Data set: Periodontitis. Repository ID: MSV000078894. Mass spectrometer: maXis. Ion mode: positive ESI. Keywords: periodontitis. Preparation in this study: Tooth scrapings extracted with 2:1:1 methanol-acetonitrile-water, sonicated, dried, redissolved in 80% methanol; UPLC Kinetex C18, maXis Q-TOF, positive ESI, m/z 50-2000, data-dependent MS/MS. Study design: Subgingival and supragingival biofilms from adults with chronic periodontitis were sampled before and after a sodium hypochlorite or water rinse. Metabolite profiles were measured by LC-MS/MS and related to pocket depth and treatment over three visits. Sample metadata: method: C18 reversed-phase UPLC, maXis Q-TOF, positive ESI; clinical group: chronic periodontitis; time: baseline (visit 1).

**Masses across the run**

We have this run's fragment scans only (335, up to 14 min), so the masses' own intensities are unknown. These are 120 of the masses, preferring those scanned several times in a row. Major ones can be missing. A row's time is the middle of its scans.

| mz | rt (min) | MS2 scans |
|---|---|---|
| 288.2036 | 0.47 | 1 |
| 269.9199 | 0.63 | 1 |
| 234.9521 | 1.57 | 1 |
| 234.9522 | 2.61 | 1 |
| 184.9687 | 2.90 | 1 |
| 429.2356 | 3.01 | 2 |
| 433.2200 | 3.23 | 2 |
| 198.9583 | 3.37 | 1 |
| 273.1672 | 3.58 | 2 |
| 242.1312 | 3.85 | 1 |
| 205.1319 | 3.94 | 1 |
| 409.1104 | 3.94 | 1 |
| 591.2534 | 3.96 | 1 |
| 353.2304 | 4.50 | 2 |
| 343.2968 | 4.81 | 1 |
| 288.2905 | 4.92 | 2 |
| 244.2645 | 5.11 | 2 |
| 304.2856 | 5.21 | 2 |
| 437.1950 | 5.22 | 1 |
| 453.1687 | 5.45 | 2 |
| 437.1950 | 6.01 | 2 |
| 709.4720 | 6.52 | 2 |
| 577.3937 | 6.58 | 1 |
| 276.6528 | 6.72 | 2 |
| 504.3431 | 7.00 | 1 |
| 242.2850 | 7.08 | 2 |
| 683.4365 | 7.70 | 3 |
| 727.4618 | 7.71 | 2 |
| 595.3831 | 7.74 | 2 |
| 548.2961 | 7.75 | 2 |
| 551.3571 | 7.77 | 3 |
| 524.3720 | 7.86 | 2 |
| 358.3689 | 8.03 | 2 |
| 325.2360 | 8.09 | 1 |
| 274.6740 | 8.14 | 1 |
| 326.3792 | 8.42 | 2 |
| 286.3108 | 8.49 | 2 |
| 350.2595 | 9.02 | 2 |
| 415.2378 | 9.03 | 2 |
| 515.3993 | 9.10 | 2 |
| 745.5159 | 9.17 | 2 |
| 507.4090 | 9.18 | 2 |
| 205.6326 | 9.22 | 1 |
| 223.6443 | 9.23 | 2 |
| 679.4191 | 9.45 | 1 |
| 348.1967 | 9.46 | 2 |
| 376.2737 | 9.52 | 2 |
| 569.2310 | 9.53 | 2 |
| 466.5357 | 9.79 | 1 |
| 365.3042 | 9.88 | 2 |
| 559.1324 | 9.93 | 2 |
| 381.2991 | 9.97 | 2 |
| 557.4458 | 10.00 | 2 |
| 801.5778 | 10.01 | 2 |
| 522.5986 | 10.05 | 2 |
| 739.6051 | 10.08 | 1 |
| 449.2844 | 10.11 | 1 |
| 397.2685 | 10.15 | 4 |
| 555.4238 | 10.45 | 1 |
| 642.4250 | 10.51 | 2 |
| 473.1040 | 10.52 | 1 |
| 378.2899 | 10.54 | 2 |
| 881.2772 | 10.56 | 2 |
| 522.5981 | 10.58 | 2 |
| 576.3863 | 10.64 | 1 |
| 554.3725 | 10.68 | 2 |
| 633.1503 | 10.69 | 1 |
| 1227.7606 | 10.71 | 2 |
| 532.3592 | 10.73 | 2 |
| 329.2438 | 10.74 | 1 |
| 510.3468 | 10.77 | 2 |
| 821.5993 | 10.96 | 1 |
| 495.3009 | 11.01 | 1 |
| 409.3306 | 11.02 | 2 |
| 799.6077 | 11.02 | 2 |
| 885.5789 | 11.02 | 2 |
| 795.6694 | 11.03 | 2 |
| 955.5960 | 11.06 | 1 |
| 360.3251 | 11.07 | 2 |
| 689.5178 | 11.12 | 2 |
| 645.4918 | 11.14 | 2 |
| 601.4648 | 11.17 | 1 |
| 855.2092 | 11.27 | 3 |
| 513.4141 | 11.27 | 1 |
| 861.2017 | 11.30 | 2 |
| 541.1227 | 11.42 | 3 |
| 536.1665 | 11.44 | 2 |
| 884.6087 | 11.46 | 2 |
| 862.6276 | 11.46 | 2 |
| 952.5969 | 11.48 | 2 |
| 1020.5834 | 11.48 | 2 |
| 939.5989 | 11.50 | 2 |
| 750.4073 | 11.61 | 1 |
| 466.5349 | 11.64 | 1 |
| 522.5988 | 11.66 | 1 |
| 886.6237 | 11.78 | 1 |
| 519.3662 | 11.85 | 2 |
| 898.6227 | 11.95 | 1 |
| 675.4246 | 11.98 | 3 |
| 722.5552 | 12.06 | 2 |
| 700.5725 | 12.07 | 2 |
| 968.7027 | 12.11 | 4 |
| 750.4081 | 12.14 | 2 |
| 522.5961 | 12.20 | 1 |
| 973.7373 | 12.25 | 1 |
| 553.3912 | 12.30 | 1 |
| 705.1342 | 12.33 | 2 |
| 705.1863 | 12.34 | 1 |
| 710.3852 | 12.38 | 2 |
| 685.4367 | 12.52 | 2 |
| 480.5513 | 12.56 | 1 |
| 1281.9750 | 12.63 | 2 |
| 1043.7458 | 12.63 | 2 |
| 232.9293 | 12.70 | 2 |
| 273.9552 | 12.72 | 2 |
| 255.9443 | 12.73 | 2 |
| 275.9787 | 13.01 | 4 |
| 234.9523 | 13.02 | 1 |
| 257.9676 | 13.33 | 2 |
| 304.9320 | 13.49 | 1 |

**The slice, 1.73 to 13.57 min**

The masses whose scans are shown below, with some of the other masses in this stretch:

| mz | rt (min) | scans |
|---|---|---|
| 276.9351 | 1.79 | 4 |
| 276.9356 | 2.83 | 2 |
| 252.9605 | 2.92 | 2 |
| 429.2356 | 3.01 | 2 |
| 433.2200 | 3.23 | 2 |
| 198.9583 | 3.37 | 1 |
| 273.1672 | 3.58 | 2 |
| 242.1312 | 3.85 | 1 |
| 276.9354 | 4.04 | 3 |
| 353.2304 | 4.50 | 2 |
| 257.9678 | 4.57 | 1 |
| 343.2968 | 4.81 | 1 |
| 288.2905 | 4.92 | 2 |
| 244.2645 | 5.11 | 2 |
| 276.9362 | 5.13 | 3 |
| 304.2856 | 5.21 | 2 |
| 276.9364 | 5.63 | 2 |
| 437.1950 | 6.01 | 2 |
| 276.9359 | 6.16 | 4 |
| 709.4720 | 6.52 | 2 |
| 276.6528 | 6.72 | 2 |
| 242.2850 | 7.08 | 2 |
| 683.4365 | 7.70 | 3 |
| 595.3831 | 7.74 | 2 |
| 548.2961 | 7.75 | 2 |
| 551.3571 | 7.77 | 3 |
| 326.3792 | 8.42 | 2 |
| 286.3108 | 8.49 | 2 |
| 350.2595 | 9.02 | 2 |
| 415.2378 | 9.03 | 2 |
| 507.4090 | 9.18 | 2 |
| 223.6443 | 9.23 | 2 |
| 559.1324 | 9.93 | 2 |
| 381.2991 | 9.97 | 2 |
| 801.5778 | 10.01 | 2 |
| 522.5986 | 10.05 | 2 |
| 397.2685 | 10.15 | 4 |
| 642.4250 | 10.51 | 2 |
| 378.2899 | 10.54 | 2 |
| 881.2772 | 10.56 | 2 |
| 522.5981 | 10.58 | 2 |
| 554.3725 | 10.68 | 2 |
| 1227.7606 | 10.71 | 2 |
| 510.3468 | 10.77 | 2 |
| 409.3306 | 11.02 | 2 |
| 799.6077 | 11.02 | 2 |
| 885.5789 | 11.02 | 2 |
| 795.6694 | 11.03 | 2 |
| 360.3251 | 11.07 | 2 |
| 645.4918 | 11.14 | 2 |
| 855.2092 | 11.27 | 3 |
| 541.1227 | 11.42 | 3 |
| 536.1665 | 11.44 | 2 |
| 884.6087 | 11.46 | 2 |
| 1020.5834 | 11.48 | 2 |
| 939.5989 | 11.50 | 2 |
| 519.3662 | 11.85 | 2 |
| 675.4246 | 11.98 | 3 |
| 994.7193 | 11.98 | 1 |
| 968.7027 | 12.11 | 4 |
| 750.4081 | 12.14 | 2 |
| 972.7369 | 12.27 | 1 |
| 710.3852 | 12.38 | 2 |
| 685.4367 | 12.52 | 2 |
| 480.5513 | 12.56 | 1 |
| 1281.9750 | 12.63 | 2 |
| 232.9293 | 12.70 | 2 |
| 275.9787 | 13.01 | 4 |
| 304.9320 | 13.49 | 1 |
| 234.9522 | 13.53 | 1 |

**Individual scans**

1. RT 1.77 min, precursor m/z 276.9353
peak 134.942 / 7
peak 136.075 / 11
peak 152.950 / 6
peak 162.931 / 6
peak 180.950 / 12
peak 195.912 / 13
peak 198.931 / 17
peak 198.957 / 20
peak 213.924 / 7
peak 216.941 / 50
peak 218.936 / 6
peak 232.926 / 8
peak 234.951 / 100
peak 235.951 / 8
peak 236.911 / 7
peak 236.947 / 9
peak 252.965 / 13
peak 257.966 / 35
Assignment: Likely inorganic or metal-containing ion.

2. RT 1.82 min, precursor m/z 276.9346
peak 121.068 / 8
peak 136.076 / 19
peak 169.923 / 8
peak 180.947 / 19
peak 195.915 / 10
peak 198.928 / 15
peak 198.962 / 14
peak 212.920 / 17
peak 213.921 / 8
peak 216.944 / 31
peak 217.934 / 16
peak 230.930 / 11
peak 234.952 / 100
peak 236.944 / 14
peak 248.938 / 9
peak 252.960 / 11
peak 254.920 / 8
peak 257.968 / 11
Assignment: Likely inorganic or metal-containing ion. A better scan would help confirm this.

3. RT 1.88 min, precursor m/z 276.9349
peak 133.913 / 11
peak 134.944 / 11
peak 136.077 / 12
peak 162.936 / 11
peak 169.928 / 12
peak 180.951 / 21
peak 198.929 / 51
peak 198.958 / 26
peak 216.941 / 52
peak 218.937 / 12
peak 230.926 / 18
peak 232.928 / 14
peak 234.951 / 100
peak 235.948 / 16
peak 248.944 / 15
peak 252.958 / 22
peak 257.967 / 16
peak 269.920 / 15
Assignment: Likely inorganic or metal-containing ion.

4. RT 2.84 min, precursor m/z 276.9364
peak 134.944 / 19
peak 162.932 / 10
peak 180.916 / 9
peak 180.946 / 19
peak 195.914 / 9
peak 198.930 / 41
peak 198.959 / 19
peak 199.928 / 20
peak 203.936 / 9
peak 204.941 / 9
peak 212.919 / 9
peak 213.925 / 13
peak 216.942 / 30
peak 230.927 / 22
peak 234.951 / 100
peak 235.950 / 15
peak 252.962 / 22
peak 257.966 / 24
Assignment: Likely inorganic or metal-containing ion.

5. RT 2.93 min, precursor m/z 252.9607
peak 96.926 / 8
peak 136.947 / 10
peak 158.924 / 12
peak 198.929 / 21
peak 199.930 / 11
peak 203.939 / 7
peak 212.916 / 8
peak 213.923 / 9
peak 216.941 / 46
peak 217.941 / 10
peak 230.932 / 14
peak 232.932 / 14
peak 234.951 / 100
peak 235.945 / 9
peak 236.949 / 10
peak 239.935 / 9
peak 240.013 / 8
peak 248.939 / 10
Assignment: Likely inorganic or metal-containing ion. A better scan would help confirm this.

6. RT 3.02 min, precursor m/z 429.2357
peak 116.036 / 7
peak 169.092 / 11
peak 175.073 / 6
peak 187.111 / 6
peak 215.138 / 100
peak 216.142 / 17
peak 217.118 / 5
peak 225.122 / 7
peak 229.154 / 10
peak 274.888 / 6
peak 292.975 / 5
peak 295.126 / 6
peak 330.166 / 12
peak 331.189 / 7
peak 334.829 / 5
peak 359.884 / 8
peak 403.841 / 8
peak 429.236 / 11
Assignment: Ion C19H33N4O7+, likely [M+H]+ of C19H32N4O7; structure open. Likely class: Polypeptides. A better scan would help confirm this.
Structure candidates for C19H32N4O7 [M+H]+, most likely first:
  CC(C)C(N)C(=O)NC(CC(=O)O)C(=O)N1CCCC1C(=O)NC(C(=O)O)C(C)C (in silico) (0.11)
  other (0.89)

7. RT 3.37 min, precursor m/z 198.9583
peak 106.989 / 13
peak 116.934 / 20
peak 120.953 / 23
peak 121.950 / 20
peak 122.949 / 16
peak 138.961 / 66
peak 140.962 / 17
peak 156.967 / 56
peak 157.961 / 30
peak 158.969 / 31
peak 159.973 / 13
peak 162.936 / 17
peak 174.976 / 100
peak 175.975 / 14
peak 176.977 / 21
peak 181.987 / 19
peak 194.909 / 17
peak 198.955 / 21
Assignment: Likely inorganic or metal-containing ion.

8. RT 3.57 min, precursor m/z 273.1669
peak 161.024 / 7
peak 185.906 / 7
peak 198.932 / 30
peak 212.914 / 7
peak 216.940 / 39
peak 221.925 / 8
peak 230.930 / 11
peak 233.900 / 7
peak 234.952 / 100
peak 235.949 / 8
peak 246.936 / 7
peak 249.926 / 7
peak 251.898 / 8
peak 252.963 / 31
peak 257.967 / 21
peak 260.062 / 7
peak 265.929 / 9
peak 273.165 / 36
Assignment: Likely inorganic or metal-containing ion. A better scan would help confirm this.

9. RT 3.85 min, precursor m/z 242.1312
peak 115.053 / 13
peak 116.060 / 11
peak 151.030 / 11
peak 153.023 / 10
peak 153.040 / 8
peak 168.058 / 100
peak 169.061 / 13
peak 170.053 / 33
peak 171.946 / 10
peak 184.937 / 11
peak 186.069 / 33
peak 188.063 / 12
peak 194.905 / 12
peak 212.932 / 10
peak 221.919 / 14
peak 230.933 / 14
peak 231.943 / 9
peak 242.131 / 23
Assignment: Mass differences fit C4H8 to 186.069. [M+H]+ of C13H20ClNO, probably threo-Dihydrobupropion, CC(NC(C)(C)C)C(O)c1cccc(Cl)c1.

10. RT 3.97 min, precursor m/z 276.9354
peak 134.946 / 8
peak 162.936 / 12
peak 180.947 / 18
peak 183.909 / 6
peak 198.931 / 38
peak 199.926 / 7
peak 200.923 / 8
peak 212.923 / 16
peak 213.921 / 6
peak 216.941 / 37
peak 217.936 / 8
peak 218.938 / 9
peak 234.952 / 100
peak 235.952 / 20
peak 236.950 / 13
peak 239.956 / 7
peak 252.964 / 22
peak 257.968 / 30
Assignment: Likely inorganic or metal-containing ion.

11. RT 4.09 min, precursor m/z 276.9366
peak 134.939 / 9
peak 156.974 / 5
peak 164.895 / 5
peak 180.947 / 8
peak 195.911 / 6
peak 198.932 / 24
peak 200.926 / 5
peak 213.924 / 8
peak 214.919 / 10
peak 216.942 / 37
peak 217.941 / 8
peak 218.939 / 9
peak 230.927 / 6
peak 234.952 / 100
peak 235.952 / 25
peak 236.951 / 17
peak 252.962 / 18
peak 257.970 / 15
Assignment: Likely inorganic or metal-containing ion.

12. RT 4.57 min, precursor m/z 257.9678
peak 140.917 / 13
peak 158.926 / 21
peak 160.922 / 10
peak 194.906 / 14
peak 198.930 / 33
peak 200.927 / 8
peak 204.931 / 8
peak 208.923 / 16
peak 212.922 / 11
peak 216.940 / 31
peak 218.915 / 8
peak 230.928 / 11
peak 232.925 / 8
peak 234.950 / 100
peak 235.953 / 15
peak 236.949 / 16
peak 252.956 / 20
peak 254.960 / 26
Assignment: Likely inorganic or metal-containing ion.

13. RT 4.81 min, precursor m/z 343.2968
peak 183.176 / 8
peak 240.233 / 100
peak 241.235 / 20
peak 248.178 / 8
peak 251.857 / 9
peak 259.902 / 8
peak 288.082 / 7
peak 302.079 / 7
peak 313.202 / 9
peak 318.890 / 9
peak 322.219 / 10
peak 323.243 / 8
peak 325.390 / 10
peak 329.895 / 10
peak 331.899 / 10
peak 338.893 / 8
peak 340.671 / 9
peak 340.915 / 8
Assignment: Peaks explained: 240.233 C15H30NO+, 183.176 C12H23O+. Tentative composition C19H39N2O3+. Likely class: Carboxylic acids and derivatives.

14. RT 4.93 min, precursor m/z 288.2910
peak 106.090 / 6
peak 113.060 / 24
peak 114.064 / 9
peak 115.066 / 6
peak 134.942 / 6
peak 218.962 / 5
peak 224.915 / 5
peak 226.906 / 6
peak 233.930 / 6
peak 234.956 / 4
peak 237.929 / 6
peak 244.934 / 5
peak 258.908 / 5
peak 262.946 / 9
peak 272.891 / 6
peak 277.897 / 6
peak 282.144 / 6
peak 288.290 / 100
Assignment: Tentative composition C17H38NO2+. A better scan would help confirm this.

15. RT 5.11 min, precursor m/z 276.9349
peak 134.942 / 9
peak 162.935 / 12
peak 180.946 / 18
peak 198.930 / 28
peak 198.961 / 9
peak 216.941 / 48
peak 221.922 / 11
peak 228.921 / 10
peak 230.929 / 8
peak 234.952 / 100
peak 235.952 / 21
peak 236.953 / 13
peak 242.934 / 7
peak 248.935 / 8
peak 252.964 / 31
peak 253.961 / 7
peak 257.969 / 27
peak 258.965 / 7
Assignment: Likely inorganic or metal-containing ion.

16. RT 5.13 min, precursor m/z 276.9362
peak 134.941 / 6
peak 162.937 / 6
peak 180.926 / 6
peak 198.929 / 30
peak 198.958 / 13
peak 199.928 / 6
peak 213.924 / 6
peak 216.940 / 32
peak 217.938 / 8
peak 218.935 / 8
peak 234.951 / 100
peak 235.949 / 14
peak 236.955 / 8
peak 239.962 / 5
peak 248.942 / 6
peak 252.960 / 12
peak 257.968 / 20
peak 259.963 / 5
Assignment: Likely inorganic or metal-containing ion.

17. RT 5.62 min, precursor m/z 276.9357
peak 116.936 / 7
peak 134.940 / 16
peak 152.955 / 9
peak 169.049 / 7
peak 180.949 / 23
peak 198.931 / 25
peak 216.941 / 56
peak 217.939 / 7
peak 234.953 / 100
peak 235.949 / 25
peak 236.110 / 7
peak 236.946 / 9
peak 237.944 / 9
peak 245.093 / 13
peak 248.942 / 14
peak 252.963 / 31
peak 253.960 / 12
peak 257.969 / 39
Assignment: Likely inorganic or metal-containing ion.

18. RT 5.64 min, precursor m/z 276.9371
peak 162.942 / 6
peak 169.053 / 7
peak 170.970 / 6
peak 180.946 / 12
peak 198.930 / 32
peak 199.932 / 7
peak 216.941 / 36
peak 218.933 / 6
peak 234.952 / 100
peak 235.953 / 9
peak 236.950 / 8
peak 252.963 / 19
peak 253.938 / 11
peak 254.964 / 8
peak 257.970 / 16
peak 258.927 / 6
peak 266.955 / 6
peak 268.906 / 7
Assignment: Likely inorganic or metal-containing ion.

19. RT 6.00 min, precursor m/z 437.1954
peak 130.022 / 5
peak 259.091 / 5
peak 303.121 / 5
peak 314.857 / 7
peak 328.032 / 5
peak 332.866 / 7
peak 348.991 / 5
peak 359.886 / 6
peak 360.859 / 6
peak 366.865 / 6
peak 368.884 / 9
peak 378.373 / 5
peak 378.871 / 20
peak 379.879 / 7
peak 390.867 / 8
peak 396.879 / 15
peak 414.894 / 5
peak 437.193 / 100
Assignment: Tentative composition C24H30NaO6+. This ion alone may not settle the call.

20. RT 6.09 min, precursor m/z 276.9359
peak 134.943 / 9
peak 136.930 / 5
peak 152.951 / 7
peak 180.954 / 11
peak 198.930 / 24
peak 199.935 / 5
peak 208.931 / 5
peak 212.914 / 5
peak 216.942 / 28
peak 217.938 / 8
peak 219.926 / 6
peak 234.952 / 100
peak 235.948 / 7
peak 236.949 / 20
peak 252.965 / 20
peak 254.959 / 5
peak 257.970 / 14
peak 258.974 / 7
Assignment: Likely inorganic or metal-containing ion.

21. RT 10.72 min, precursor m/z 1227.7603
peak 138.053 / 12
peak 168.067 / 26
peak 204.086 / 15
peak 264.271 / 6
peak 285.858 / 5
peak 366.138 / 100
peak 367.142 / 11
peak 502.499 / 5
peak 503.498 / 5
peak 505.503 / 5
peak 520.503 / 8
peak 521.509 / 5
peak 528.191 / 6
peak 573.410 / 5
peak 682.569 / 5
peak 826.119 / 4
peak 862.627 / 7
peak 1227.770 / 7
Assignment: Tentatively CCCCCCCCCCCCCC=CC(O)C(COC1OC(CO)C(OC2OC(CO)C(OC3OC(CO)C(O)C(O)C3NC(C)=O)C(OC3OC(CO)C(O)C(O)C3O)C2O)C(O)C1O)NC(=O)CCCCCCCCCCCCCCC or a related isomer (C60H110N2O23, [M+H]+).

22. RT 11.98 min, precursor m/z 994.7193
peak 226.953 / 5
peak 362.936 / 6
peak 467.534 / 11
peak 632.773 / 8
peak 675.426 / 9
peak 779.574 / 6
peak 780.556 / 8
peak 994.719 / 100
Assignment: The ion is C54H101NNaO13+. Likely class: Sphingolipids. This ion alone may not settle the call.

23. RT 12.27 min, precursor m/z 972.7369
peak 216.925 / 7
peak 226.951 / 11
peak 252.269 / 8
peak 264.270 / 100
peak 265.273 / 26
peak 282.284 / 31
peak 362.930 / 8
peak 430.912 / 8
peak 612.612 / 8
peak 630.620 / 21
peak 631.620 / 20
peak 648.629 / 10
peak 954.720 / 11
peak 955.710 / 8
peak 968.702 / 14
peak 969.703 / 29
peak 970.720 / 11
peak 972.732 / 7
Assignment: Mass differences fit H2O to 954.720. Likely the lipid Hex2Cer 42:2;O2 (C54H101NO13, [M+H]+).

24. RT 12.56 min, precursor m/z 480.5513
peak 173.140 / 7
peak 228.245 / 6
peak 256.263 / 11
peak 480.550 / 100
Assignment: Tentative composition C33H70N+. A better scan would help confirm this.

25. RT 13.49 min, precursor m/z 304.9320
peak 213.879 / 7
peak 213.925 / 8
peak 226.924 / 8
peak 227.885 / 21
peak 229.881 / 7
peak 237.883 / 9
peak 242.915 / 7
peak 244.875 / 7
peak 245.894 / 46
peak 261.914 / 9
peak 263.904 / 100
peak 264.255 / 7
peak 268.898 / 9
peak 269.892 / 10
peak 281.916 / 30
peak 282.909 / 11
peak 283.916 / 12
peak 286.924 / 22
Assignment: Likely inorganic or metal-containing ion. A better scan would help confirm this.

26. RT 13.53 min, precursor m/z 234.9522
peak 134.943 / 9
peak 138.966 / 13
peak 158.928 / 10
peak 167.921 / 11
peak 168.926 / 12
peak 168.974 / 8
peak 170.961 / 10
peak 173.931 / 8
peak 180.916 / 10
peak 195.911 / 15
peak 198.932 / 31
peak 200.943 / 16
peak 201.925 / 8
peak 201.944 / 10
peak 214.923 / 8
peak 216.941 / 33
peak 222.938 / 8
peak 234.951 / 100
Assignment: Mass differences fit H2O to 216.941, 2 H2O to 198.932. Tentative formulas, best first: C6H5BrFN2O2+ 0.09.

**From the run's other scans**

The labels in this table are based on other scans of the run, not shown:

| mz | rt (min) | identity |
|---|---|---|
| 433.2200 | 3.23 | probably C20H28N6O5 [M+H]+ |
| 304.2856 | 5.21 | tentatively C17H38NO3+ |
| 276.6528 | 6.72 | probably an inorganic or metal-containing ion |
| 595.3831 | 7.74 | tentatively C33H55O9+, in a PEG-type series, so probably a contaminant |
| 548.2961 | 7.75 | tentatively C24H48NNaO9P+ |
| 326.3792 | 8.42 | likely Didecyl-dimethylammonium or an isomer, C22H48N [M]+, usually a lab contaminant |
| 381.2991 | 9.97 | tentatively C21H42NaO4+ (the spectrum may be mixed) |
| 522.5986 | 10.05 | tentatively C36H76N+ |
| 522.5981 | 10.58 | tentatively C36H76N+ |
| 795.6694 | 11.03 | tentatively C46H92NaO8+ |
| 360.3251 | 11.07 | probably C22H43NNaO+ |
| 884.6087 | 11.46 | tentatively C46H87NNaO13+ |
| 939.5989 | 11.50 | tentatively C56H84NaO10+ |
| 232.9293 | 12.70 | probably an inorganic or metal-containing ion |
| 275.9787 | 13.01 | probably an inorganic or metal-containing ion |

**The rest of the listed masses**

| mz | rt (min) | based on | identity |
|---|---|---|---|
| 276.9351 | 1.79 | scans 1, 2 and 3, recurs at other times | probably an inorganic or metal-containing ion (perhaps background, or a peak's tail) |
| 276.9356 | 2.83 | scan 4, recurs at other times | probably an inorganic or metal-containing ion (perhaps background, or a peak's tail) |
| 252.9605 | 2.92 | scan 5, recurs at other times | probably an inorganic or metal-containing ion (perhaps background, or a peak's tail) |
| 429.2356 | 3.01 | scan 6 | probably C19H32N4O7 [M+H]+ |
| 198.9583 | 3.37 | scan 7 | probably an inorganic or metal-containing ion |
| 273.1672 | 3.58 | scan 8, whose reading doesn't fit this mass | unlabelled |
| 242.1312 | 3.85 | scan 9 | likely threo-Dihydrobupropion, C13H20ClNO [M+H]+ |
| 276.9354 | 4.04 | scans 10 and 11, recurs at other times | probably an inorganic or metal-containing ion (perhaps background, or a peak's tail) |
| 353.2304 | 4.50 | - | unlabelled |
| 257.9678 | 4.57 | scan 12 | probably an inorganic or metal-containing ion |
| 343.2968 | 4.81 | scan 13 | tentatively C19H39N2O3+ |
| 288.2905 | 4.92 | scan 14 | tentatively C17H38NO2+ |
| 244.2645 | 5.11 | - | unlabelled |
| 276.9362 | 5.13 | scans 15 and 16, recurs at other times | probably an inorganic or metal-containing ion (perhaps background, or a peak's tail) |
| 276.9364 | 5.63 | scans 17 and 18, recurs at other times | probably an inorganic or metal-containing ion (perhaps background, or a peak's tail) |
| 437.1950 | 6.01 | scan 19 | tentatively C24H30NaO6+ |
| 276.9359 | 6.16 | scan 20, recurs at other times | probably an inorganic or metal-containing ion (perhaps background, or a peak's tail) |
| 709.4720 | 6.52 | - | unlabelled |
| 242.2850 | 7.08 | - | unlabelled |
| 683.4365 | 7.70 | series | probably an ethoxylated polymer, one of a series with steps of C2H4O |
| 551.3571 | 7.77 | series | probably an ethoxylated polymer, one of a series with steps of C2H4O |
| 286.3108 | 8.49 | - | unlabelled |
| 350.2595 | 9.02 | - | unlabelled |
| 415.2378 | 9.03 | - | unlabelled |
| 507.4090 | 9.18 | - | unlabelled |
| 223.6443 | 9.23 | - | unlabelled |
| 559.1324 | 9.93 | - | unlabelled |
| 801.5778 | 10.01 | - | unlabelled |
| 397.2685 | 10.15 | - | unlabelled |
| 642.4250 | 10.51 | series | probably an ethoxylated polymer, one of a series with steps of C2H4O |
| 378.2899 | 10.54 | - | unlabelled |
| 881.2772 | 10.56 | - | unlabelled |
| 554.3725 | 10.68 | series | probably an ethoxylated polymer, one of a series with steps of C2H4O |
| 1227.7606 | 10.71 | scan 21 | tentatively CCCCCCCCCCCCCC=CC(O)C(COC1OC(CO)C(OC2OC(CO)C(OC3OC(CO)C(O)C(O)C3NC(C)=O)C(OC3OC(CO)C(O)C(O)C3O)C2O)C(O)C1O)NC(=O)CCCCCCCCCCCCCCC or an isomer, C60H110N2O23 [M+H]+ |
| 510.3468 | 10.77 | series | probably an ethoxylated polymer, one of a series with steps of C2H4O |
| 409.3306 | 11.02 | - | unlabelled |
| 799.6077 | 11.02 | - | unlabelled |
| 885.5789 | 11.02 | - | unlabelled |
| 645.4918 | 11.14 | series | probably an ethoxylated polymer, one of a series with steps of C2H4O |
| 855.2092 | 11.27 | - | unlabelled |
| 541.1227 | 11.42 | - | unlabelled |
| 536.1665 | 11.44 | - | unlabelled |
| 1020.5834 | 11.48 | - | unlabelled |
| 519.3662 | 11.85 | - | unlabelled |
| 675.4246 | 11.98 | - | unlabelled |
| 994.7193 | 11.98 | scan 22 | probably C54H101NNaO13+ |
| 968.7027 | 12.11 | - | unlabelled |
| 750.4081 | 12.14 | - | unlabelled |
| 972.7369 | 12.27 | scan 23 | likely Hex2Cer 42:2;O2, C54H101NO13 [M+H]+ |
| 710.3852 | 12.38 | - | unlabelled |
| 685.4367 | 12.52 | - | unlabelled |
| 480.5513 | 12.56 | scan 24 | tentatively C33H70N+ |
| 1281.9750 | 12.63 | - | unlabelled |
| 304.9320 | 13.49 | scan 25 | probably an inorganic or metal-containing ion |
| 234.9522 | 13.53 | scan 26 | unlabelled |